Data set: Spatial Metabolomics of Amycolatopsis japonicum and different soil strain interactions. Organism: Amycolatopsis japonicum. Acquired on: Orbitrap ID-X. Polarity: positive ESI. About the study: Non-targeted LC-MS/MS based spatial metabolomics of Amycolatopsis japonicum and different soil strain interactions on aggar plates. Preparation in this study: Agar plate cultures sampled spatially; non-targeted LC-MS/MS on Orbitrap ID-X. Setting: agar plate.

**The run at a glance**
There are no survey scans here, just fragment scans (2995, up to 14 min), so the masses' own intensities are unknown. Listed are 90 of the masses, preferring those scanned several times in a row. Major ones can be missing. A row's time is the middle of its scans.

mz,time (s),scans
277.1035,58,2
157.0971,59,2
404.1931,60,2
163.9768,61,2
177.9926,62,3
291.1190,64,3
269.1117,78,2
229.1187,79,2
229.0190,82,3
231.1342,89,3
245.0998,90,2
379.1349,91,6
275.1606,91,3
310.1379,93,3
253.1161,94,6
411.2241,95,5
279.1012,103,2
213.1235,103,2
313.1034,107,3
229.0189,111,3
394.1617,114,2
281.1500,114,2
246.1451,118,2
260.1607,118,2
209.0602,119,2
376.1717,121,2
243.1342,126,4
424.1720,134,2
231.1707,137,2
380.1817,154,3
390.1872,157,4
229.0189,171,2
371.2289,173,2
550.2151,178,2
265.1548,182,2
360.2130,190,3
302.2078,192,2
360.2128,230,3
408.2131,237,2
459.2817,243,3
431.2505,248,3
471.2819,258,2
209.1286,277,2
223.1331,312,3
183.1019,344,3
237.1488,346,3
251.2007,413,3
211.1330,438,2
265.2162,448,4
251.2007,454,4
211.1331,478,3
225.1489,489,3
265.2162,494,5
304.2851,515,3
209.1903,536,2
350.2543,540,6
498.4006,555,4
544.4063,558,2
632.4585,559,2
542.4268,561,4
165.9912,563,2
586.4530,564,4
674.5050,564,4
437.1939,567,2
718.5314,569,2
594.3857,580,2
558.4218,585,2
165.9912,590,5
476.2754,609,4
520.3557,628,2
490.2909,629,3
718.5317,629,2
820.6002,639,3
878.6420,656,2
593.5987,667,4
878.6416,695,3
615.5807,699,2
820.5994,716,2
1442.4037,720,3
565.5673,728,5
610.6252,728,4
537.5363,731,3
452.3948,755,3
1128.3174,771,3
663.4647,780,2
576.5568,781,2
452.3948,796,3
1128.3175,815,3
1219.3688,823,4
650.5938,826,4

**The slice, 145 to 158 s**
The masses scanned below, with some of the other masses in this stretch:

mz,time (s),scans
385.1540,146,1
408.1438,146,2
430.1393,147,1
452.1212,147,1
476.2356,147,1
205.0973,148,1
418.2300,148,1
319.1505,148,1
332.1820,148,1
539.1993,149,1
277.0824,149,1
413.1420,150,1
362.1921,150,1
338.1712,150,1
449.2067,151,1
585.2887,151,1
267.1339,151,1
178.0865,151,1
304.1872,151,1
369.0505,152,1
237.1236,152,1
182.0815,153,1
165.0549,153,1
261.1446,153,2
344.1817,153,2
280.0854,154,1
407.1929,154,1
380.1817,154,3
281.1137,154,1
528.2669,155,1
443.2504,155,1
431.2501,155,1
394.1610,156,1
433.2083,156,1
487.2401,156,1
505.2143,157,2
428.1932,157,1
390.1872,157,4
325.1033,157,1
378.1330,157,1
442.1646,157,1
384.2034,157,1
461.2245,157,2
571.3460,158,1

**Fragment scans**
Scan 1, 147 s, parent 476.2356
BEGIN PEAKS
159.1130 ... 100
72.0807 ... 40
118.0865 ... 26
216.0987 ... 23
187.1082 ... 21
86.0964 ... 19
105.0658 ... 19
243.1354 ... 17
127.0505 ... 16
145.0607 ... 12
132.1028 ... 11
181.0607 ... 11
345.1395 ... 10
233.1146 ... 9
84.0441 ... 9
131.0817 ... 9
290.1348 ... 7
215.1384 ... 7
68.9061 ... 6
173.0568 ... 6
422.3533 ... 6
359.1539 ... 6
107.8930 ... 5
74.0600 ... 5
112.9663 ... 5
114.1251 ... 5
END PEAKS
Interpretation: Fragments with one fitting formula: 159.1130 C7H15N2O2+, 145.0607 C5H9N2O3+, 131.0817 C5H11N2O2+, 127.0505 C5H7N2O2+, 118.0865 C5H12NO2+, 105.0658 C3H9N2O2+, 86.0964 C5H12N+, 84.0441 C4H6NO+, 74.0600 C3H8NO+, 72.0807 C4H10N+. Commonly read as 86.0964 (leucine or isoleucine immonium), though other structures fit. No formula scored well. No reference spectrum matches.

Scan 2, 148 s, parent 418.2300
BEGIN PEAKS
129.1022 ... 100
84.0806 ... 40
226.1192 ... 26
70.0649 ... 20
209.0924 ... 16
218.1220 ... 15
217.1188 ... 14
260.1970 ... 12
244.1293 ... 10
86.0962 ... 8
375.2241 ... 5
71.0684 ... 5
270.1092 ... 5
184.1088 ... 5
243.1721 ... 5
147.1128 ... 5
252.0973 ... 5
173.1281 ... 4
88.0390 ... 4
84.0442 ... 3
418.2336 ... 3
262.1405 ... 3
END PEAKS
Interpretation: Likely formula C17H31N5O7 ([M+H]+, ion C17H32N5O7+).
Fragment ions: m/z 70.0649 C4H8N+; m/z 84.0806 C5H10N+; m/z 86.0962 C5H12N+; m/z 129.1022 C6H13N2O+; m/z 147.1128 C6H15N2O2+; m/z 209.0924 C10H13N2O3+; m/z 217.1188 C9H17N2O4+; m/z 226.1192 C10H16N3O3+; m/z 244.1293 C10H18N3O4+; m/z 260.1970 C12H26N3O3+; m/z 375.2241 C16H31N4O6+ (HNCO lost); m/z 418.2336 C17H32N5O7+ (precursor)

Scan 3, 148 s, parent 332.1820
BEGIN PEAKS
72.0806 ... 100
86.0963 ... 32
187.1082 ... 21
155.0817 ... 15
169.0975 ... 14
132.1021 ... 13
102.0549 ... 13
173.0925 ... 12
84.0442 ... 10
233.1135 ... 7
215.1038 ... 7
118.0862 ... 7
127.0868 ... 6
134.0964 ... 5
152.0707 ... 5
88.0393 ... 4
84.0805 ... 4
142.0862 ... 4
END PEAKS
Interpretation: Likely formula C14H25N3O6 ([M+H]+, ion C14H26N3O6+).
Fragment ions: m/z 72.0806 C4H10N+; m/z 84.0442 C4H6NO+; m/z 84.0805 C5H10N+; m/z 86.0963 C5H12N+; m/z 88.0393 C3H6NO2+; m/z 102.0549 C4H8NO2+; m/z 118.0862 C5H12NO2+; m/z 127.0868 C6H11N2O+; m/z 132.1021 C6H14NO2+; m/z 134.0964 C9H12N+; m/z 152.0707 C8H10NO2+; m/z 155.0817 C7H11N2O2+; m/z 169.0975 C8H13N2O2+; m/z 173.0925 C7H13N2O3+; m/z 187.1082 C8H15N2O3+; m/z 233.1135 C9H17N2O5+ (C5H9NO lost)

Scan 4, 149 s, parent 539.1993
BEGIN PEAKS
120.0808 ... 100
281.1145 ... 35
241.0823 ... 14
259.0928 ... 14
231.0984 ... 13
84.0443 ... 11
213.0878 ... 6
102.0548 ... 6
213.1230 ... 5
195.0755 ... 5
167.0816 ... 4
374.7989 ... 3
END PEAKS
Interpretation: Likely formula C23H30N4O11 ([M+H]+, ion C23H31N4O11+). Likely class: Polypeptides.
Candidates for C23H30N4O11 [M+H]+, with the chance of each: NC(CCC(=O)O)C(=O)NC(CCC(=O)O)C(=O)NC(Cc1ccccc1)C(=O)NC(CC(=O)O)C(=O)O (in silico) (0.17); other (0.83)
Fragment ions: m/z 84.0443 C4H6NO+; m/z 102.0548 C4H8NO2+; m/z 120.0808 C8H10N+; m/z 195.0755 C9H11N2O3+; m/z 213.1230 C10H17N2O3+; m/z 241.0823 C10H13N2O5+; m/z 259.0928 C10H15N2O6+

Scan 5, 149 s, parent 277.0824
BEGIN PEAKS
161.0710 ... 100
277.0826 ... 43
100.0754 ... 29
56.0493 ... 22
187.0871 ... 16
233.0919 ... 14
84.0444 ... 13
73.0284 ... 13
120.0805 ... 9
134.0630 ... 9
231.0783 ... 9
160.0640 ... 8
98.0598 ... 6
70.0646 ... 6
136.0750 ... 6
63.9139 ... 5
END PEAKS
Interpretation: Likely formula C13H12N2O5 ([M+H]+, ion C13H13N2O5+).
Candidates for C13H12N2O5 [M+H]+, with the chance of each: Cc1nc2ccccc2c(=O)n1C(CC(=O)O)C(=O)O (in silico) (0.11); other (0.89)
Fragment ions: m/z 56.0493 C3H6N+; m/z 70.0646 C4H8N+; m/z 73.0284 C3H5O2+; m/z 84.0444 C4H6NO+; m/z 98.0598 C5H8NO+; m/z 120.0805 C8H10N+; m/z 136.0750 C8H10NO+; m/z 161.0710 C9H9N2O+; m/z 187.0871 C11H11N2O+ (C2H2O4 lost); m/z 233.0919 C12H13N2O3+ (CO2 lost); m/z 277.0826 C13H13N2O5+ (precursor)

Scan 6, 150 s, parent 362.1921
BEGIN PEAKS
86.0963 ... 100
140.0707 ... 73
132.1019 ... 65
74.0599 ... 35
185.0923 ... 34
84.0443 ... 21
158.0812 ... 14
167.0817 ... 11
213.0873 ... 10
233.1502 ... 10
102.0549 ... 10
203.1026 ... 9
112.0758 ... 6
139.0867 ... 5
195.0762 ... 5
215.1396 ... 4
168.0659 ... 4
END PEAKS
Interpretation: Likely formula C15H27N3O7 ([M+H]+, ion C15H28N3O7+).
Candidates for C15H27N3O7 [M+H]+, with the chance of each: Glu-Thr-Leu, CC(C)CC(NC(=O)C(NC(=O)C(N)CCC(=O)O)C(C)O)C(=O)O (0.07); Glu-Thr-Ile, CCC(C)C(NC(=O)C(NC(=O)C(N)CCC(=O)O)C(C)O)C(=O)O (0.04); other (0.89)
Fragment ions: m/z 74.0599 C3H8NO+; m/z 84.0443 C4H6NO+; m/z 86.0963 C5H12N+; m/z 102.0549 C4H8NO2+; m/z 112.0758 C6H10NO+; m/z 132.1019 C6H14NO2+; m/z 139.0867 C7H11N2O+; m/z 140.0707 C7H10NO2+; m/z 158.0812 C7H12NO3+; m/z 167.0817 C8H11N2O2+; m/z 168.0659 C8H10NO3+; m/z 185.0923 C8H13N2O3+; m/z 195.0762 C9H11N2O3+; m/z 203.1026 C8H15N2O4+; m/z 213.0873 C9H13N2O4+; m/z 215.1396 C10H19N2O3+; m/z 233.1502 C10H21N2O4+

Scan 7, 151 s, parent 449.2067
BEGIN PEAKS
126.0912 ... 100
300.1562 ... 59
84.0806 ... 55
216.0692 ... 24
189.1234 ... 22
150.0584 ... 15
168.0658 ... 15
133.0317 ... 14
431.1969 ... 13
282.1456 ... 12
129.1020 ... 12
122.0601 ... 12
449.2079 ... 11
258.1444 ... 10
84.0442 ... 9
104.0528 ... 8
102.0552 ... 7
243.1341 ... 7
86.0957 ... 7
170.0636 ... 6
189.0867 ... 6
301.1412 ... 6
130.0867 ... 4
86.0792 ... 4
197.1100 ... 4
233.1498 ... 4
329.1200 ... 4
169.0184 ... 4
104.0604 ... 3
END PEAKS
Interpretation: Likely formula C18H32N4O7S ([M+H]+, ion C18H33N4O7S+). Likely class: Carboxylic acids and derivatives.
Candidates for C18H32N4O7S [M+H]+, with the chance of each: CSCCC(NC(=O)CCC(N)C(=O)NC(CCCCNC(C)=O)C(=O)O)C(=O)O (in silico) (0.13); other (0.87)
Fragment ions: m/z 84.0442 C4H6NO+; m/z 84.0806 C5H10N+; m/z 86.0957 C5H12N+; m/z 102.0552 C4H8NO2+; m/z 104.0528 C4H10NS+; m/z 122.0601 C7H8NO+; m/z 126.0912 C7H12NO+; m/z 129.1020 C6H13N2O+; m/z 130.0867 C6H12NO2+; m/z 133.0317 C5H9O2S+; m/z 150.0584 C5H12NO2S+; m/z 168.0658 C8H10NO3+; m/z 170.0636 C8H12NOS+; m/z 189.0867 C7H13N2O4+; m/z 189.1234 C8H17N2O3+; m/z 197.1100 C10H17N2S+; m/z 216.0692 C9H14NO3S+; m/z 243.1341 C11H19N2O4+; m/z 258.1444 C11H20N3O4+; m/z 431.1969 C18H31N4O6S+ (H2O lost); m/z 449.2079 C18H33N4O7S+ (precursor)

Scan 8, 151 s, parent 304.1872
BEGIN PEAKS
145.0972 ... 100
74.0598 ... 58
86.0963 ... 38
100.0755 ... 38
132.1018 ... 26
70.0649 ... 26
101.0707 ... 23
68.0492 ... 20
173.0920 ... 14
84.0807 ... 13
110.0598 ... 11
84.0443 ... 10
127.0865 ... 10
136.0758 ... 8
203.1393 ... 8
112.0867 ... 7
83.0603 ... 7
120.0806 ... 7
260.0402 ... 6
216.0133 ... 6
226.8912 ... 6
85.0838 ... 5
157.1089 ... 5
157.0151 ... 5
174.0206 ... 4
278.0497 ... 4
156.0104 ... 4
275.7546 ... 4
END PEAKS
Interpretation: Likely formula C13H25N3O5 ([M+H]+, ion C13H26N3O5+). Likely class: Polypeptides.
Candidates for C13H25N3O5 [M+H]+, with the chance of each: Ala-Thr-Leu, CC(C)CC(NC(=O)C(NC(=O)C(C)N)C(C)O)C(=O)O (0.10); Thr-Ala-Leu, CC(C)CC(NC(=O)C(C)NC(=O)C(N)C(C)O)C(=O)O (0.06); Ala-Thr-Ile, CCC(C)C(NC(=O)C(NC(=O)C(C)N)C(C)O)C(=O)O (0.04); other (0.80)
Fragment ions: m/z 68.0492 C4H6N+; m/z 70.0649 C4H8N+; m/z 74.0598 C3H8NO+; m/z 83.0603 C4H7N2+; m/z 84.0443 C4H6NO+; m/z 84.0807 C5H10N+; m/z 86.0963 C5H12N+; m/z 100.0755 C5H10NO+; m/z 101.0707 C4H9N2O+; m/z 110.0598 C6H8NO+; m/z 112.0867 C5H10N3+; m/z 120.0806 C8H10N+; m/z 127.0865 C6H11N2O+; m/z 132.1018 C6H14NO2+; m/z 136.0758 C8H10NO+; m/z 145.0972 C6H13N2O2+; m/z 173.0920 C7H13N2O3+; m/z 203.1393 C9H19N2O3+

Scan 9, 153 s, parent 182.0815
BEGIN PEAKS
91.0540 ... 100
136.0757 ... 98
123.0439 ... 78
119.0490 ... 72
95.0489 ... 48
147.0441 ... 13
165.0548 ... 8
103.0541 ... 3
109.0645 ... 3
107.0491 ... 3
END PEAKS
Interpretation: C9H11NO3, seen as [M+H]+. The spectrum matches Tyrosine, NC(Cc1ccc(O)cc1)C(=O)O (MSI level 2). Class: Organic acids and derivatives / Carboxylic acids and derivatives.
Fragment ions: m/z 91.0540 C7H7+ benzyl/tropylium; m/z 95.0489 C6H7O+ from *c1ccc(O)cc1; m/z 103.0541 C8H7+ (CH5NO3 lost); m/z 119.0490 C8H7O+ (CH5NO2 lost); m/z 123.0439 C7H7O2+ (C2H5NO lost); m/z 136.0757 C8H10NO+ tyrosine immonium; m/z 147.0441 C9H7O2+ (H2O + NH3 lost)

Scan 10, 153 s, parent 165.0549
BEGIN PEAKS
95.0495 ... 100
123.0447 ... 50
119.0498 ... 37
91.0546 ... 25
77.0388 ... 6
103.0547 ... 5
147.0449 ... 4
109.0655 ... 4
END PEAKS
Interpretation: Comes out with scan 9, and together they fit one molecule, C9H11NO3, as [M+H]+ there and [M+H-NH3]+ here. That would make the ion C9H9O3+.
Fragment ions: m/z 77.0388 C6H5+ (C3H4O3 lost); m/z 91.0546 C7H7+ (C2H2O3 lost); m/z 95.0495 C6H7O+ (C3H2O2 lost); m/z 103.0547 C8H7+ (CH2O3 lost); m/z 119.0498 C8H7O+ (CH2O2 lost); m/z 123.0447 C7H7O2+ (C2H2O lost); m/z 147.0449 C9H7O2+ (H2O lost)

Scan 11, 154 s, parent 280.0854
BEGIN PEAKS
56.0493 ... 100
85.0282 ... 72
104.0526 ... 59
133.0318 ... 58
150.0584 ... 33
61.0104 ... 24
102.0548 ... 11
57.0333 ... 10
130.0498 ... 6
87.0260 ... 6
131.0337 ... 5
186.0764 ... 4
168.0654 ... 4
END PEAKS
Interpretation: Likely formula C10H17NO6S ([M+H]+, ion C10H18NO6S+). Likely class: Carboxylic acids and derivatives.
Candidates for C10H17NO6S [M+H]+, with the chance of each: CSCCC(NC(=O)CCC(O)C(=O)O)C(=O)O (in silico) (0.20); other (0.80)
Fragment ions: m/z 56.0493 C3H6N+; m/z 57.0333 C3H5O+; m/z 61.0104 C2H5S+; m/z 85.0282 C4H5O2+; m/z 87.0260 C4H7S+; m/z 102.0548 C4H8NO2+; m/z 104.0526 C4H10NS+; m/z 130.0498 C5H8NO3+; m/z 131.0337 C5H7O4+; m/z 133.0318 C5H9O2S+; m/z 150.0584 C5H12NO2S+

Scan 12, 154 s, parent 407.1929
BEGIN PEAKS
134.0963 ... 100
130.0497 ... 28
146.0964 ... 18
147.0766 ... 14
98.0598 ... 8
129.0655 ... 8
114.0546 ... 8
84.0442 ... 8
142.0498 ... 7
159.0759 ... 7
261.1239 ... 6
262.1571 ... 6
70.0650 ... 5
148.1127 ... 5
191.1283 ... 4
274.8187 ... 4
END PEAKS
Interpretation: Tentative composition C19H27N4O6+. Another ion of the same compound would help confirm this.
Fragment ions: m/z 70.0650 C4H8N+; m/z 84.0442 C4H6NO+; m/z 98.0598 C5H8NO+; m/z 114.0546 C5H8NO2+; m/z 129.0655 C5H9N2O2+; m/z 130.0497 C5H8NO3+; m/z 134.0963 C9H12N+; m/z 142.0498 C6H8NO3+; m/z 146.0964 C10H12N+; m/z 147.0766 C5H11N2O3+; m/z 148.1127 C10H14N+; m/z 159.0759 C6H11N2O3+; m/z 261.1239 C14H17N2O3+

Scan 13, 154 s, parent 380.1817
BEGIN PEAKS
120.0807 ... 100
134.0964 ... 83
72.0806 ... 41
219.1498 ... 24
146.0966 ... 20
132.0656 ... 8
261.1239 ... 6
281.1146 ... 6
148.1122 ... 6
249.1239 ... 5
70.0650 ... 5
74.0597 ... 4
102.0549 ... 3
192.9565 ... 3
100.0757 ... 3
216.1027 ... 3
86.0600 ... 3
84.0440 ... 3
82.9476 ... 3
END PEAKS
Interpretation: Likely formula C18H25N3O6 ([M+H]+, ion C18H26N3O6+). A better scan would help confirm this.
Candidates for C18H25N3O6 [M+H]+, with the chance of each: Phe-Val-Asp, CC(C)C(NC(=O)C(N)Cc1ccccc1)C(=O)NC(CC(=O)O)C(=O)O (0.15); Val-Phe-Asp, CC(C)C(N)C(=O)NC(Cc1ccccc1)C(=O)NC(CC(=O)O)C(=O)O (0.07); Val-Asp-Phe, CC(C)C(N)C(=O)NC(CC(=O)O)C(=O)NC(Cc1ccccc1)C(=O)O (0.05); Phe-Asp-Val, CC(C)C(NC(=O)C(CC(=O)O)NC(=O)C(N)Cc1ccccc1)C(=O)O (0.05); other (0.68)
Fragment ions: m/z 70.0650 C4H8N+; m/z 72.0806 C4H10N+; m/z 120.0807 C8H10N+; m/z 132.0656 C5H10NO3+; m/z 134.0964 C9H12N+; m/z 146.0966 C10H12N+; m/z 148.1122 C10H14N+; m/z 219.1498 C13H19N2O+; m/z 249.1239 C13H17N2O3+; m/z 261.1239 C14H17N2O3+

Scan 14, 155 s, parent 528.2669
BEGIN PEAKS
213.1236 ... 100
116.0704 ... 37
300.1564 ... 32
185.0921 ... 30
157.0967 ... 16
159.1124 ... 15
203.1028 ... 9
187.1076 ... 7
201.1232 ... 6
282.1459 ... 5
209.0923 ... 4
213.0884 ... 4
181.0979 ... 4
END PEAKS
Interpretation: Composition C23H38N5O9+; not identified further. Another ion of the same compound would help confirm this.
Fragment ions: m/z 116.0704 C5H10NO2+; m/z 157.0967 C7H13N2O2+; m/z 159.1124 C7H15N2O2+; m/z 181.0979 C9H13N2O2+; m/z 185.0921 C8H13N2O3+; m/z 187.1076 C8H15N2O3+; m/z 201.1232 C9H17N2O3+; m/z 203.1028 C8H15N2O4+; m/z 209.0923 C10H13N2O3+; m/z 213.1236 C10H17N2O3+; m/z 300.1564 C15H24O6+•

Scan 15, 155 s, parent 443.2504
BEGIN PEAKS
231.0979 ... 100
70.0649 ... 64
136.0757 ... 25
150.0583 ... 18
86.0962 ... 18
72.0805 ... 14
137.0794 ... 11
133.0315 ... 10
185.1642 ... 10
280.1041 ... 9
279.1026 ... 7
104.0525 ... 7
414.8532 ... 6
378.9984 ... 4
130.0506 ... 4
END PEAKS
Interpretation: Likely formula C20H34N4O7 ([M+H]+, ion C20H35N4O7+).
Candidates for C20H34N4O7 [M+H]+, with the chance of each: CCC(C)C(N)C(=O)NC(C(=O)N1CCCC1C(=O)NC(CC(=O)O)C(=O)O)C(C)C (in silico) (0.08); CCC(C)C(NC(=O)C(N)C(C)C)C(=O)N1CCCC1C(=O)NC(CC(=O)O)C(=O)O (in silico) (0.03); other (0.89)
Fragment ions: m/z 70.0649 C4H8N+; m/z 72.0805 C4H10N+; m/z 86.0962 C5H12N+; m/z 136.0757 C8H10NO+; m/z 185.1642 C10H21N2O+; m/z 231.0979 C9H15N2O5+

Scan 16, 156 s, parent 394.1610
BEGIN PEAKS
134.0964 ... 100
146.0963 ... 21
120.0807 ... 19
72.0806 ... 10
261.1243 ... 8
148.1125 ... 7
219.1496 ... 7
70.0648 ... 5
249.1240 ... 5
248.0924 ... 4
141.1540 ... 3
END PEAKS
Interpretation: Tentative composition C18H24N3O7+. Another ion of the same compound would help confirm this.
Fragment ions: m/z 70.0648 C4H8N+; m/z 72.0806 C4H10N+; m/z 120.0807 C8H10N+; m/z 134.0964 C9H12N+; m/z 146.0963 C10H12N+; m/z 148.1125 C10H14N+; m/z 219.1496 C13H19N2O+; m/z 249.1240 C13H17N2O3+

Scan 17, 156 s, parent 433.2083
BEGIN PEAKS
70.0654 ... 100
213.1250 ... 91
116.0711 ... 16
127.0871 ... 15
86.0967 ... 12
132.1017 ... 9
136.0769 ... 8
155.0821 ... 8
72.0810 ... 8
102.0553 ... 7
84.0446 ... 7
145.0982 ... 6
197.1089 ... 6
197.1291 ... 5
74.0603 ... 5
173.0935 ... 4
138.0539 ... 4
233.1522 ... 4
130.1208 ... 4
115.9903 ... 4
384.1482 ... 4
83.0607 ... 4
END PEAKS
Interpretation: Fragments with one fitting formula: 132.1017 C6H14NO2+, 127.0871 C6H11N2O+, 116.0711 C5H10NO2+, 102.0553 C4H8NO2+, 86.0967 C5H12N+, 84.0446 C4H6NO+, 72.0810 C4H10N+, 70.0654 C4H8N+. Commonly read as 70.0654 (proline immonium), though other structures fit. No formula scored well. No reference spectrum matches.

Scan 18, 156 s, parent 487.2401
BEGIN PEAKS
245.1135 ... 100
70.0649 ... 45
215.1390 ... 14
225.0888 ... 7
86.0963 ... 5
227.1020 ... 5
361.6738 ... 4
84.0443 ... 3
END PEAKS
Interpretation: Likely formula C21H34N4O9 ([M+H]+, ion C21H35N4O9+). Likely class: Polypeptides.
Candidates for C21H34N4O9 [M+H]+, with the chance of each: CC(C)CC(N)C(=O)NC(CCC(=O)O)C(=O)N1CCCC1C(=O)NC(CCC(=O)O)C(=O)O (in silico) (0.07); CCC(C)C(N)C(=O)NC(CCC(=O)O)C(=O)N1CCCC1C(=O)NC(CCC(=O)O)C(=O)O (in silico) (0.05); other (0.88)
Fragment ions: m/z 70.0649 C4H8N+; m/z 86.0963 C5H12N+; m/z 215.1390 C10H19N2O3+; m/z 227.1020 C10H15N2O4+; m/z 245.1135 C10H17N2O5+

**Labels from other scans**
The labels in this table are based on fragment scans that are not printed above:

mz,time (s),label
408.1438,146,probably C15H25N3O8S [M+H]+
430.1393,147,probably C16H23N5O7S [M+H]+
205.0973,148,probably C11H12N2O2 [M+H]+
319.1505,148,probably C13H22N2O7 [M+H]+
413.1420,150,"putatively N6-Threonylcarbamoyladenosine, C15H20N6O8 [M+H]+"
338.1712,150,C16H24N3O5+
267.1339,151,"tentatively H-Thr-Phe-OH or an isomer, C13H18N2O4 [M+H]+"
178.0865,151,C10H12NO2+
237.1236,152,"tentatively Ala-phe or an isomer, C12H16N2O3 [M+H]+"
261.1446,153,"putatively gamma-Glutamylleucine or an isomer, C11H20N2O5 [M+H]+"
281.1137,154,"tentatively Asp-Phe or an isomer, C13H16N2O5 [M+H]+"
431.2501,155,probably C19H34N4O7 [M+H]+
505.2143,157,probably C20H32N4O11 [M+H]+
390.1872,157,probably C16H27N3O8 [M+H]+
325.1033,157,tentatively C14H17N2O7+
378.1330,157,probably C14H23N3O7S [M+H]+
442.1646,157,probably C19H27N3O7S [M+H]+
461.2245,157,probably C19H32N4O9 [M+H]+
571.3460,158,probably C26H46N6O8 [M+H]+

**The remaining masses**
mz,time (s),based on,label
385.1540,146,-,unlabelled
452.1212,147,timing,probably [M+Na]+ of the molecule that gives 430.1393 (C16H23N5O7S)
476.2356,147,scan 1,unlabelled
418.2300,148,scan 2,probably C17H31N5O7 [M+H]+
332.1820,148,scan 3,probably C14H25N3O6 [M+H]+
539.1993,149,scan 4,probably C23H30N4O11 [M+H]+
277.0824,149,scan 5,probably C13H12N2O5 [M+H]+
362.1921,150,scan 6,probably C15H27N3O7 [M+H]+
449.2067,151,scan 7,probably C18H32N4O7S [M+H]+
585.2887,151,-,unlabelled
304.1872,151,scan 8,probably C13H25N3O5 [M+H]+
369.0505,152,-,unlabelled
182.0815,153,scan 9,"putatively Tyrosine, C9H11NO3 [M+H]+"
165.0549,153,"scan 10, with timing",probably [M+H-NH3]+ of the molecule that gives 182.0815 (putatively Tyrosine)
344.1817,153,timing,probably [M+H-H2O]+ of the molecule that gives 362.1921 (C15H27N3O7)
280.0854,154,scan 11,probably C10H17NO6S [M+H]+
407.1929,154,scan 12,tentatively C19H27N4O6+
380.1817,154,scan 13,probably C18H25N3O6 [M+H]+
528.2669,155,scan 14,probably C23H38N5O9+
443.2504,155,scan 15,probably C20H34N4O7 [M+H]+
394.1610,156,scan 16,tentatively C18H24N3O7+
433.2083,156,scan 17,unlabelled
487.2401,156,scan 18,probably C21H34N4O9 [M+H]+
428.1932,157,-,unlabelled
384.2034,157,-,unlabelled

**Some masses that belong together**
- At 147 s, 2 masses probably come from one molecule, C16H23N5O7S: 430.1393 [M+H]+ and 452.1212 [M+Na]+.
- At 150 s, 2 masses probably come from one molecule, C15H27N3O7: 362.1921 [M+H]+ and 344.1817 [M+H-H2O]+.
- At 153 s, 2 masses probably come from one molecule, putatively Tyrosine (C9H11NO3): 182.0815 [M+H]+ and 165.0549 [M+H-NH3]+.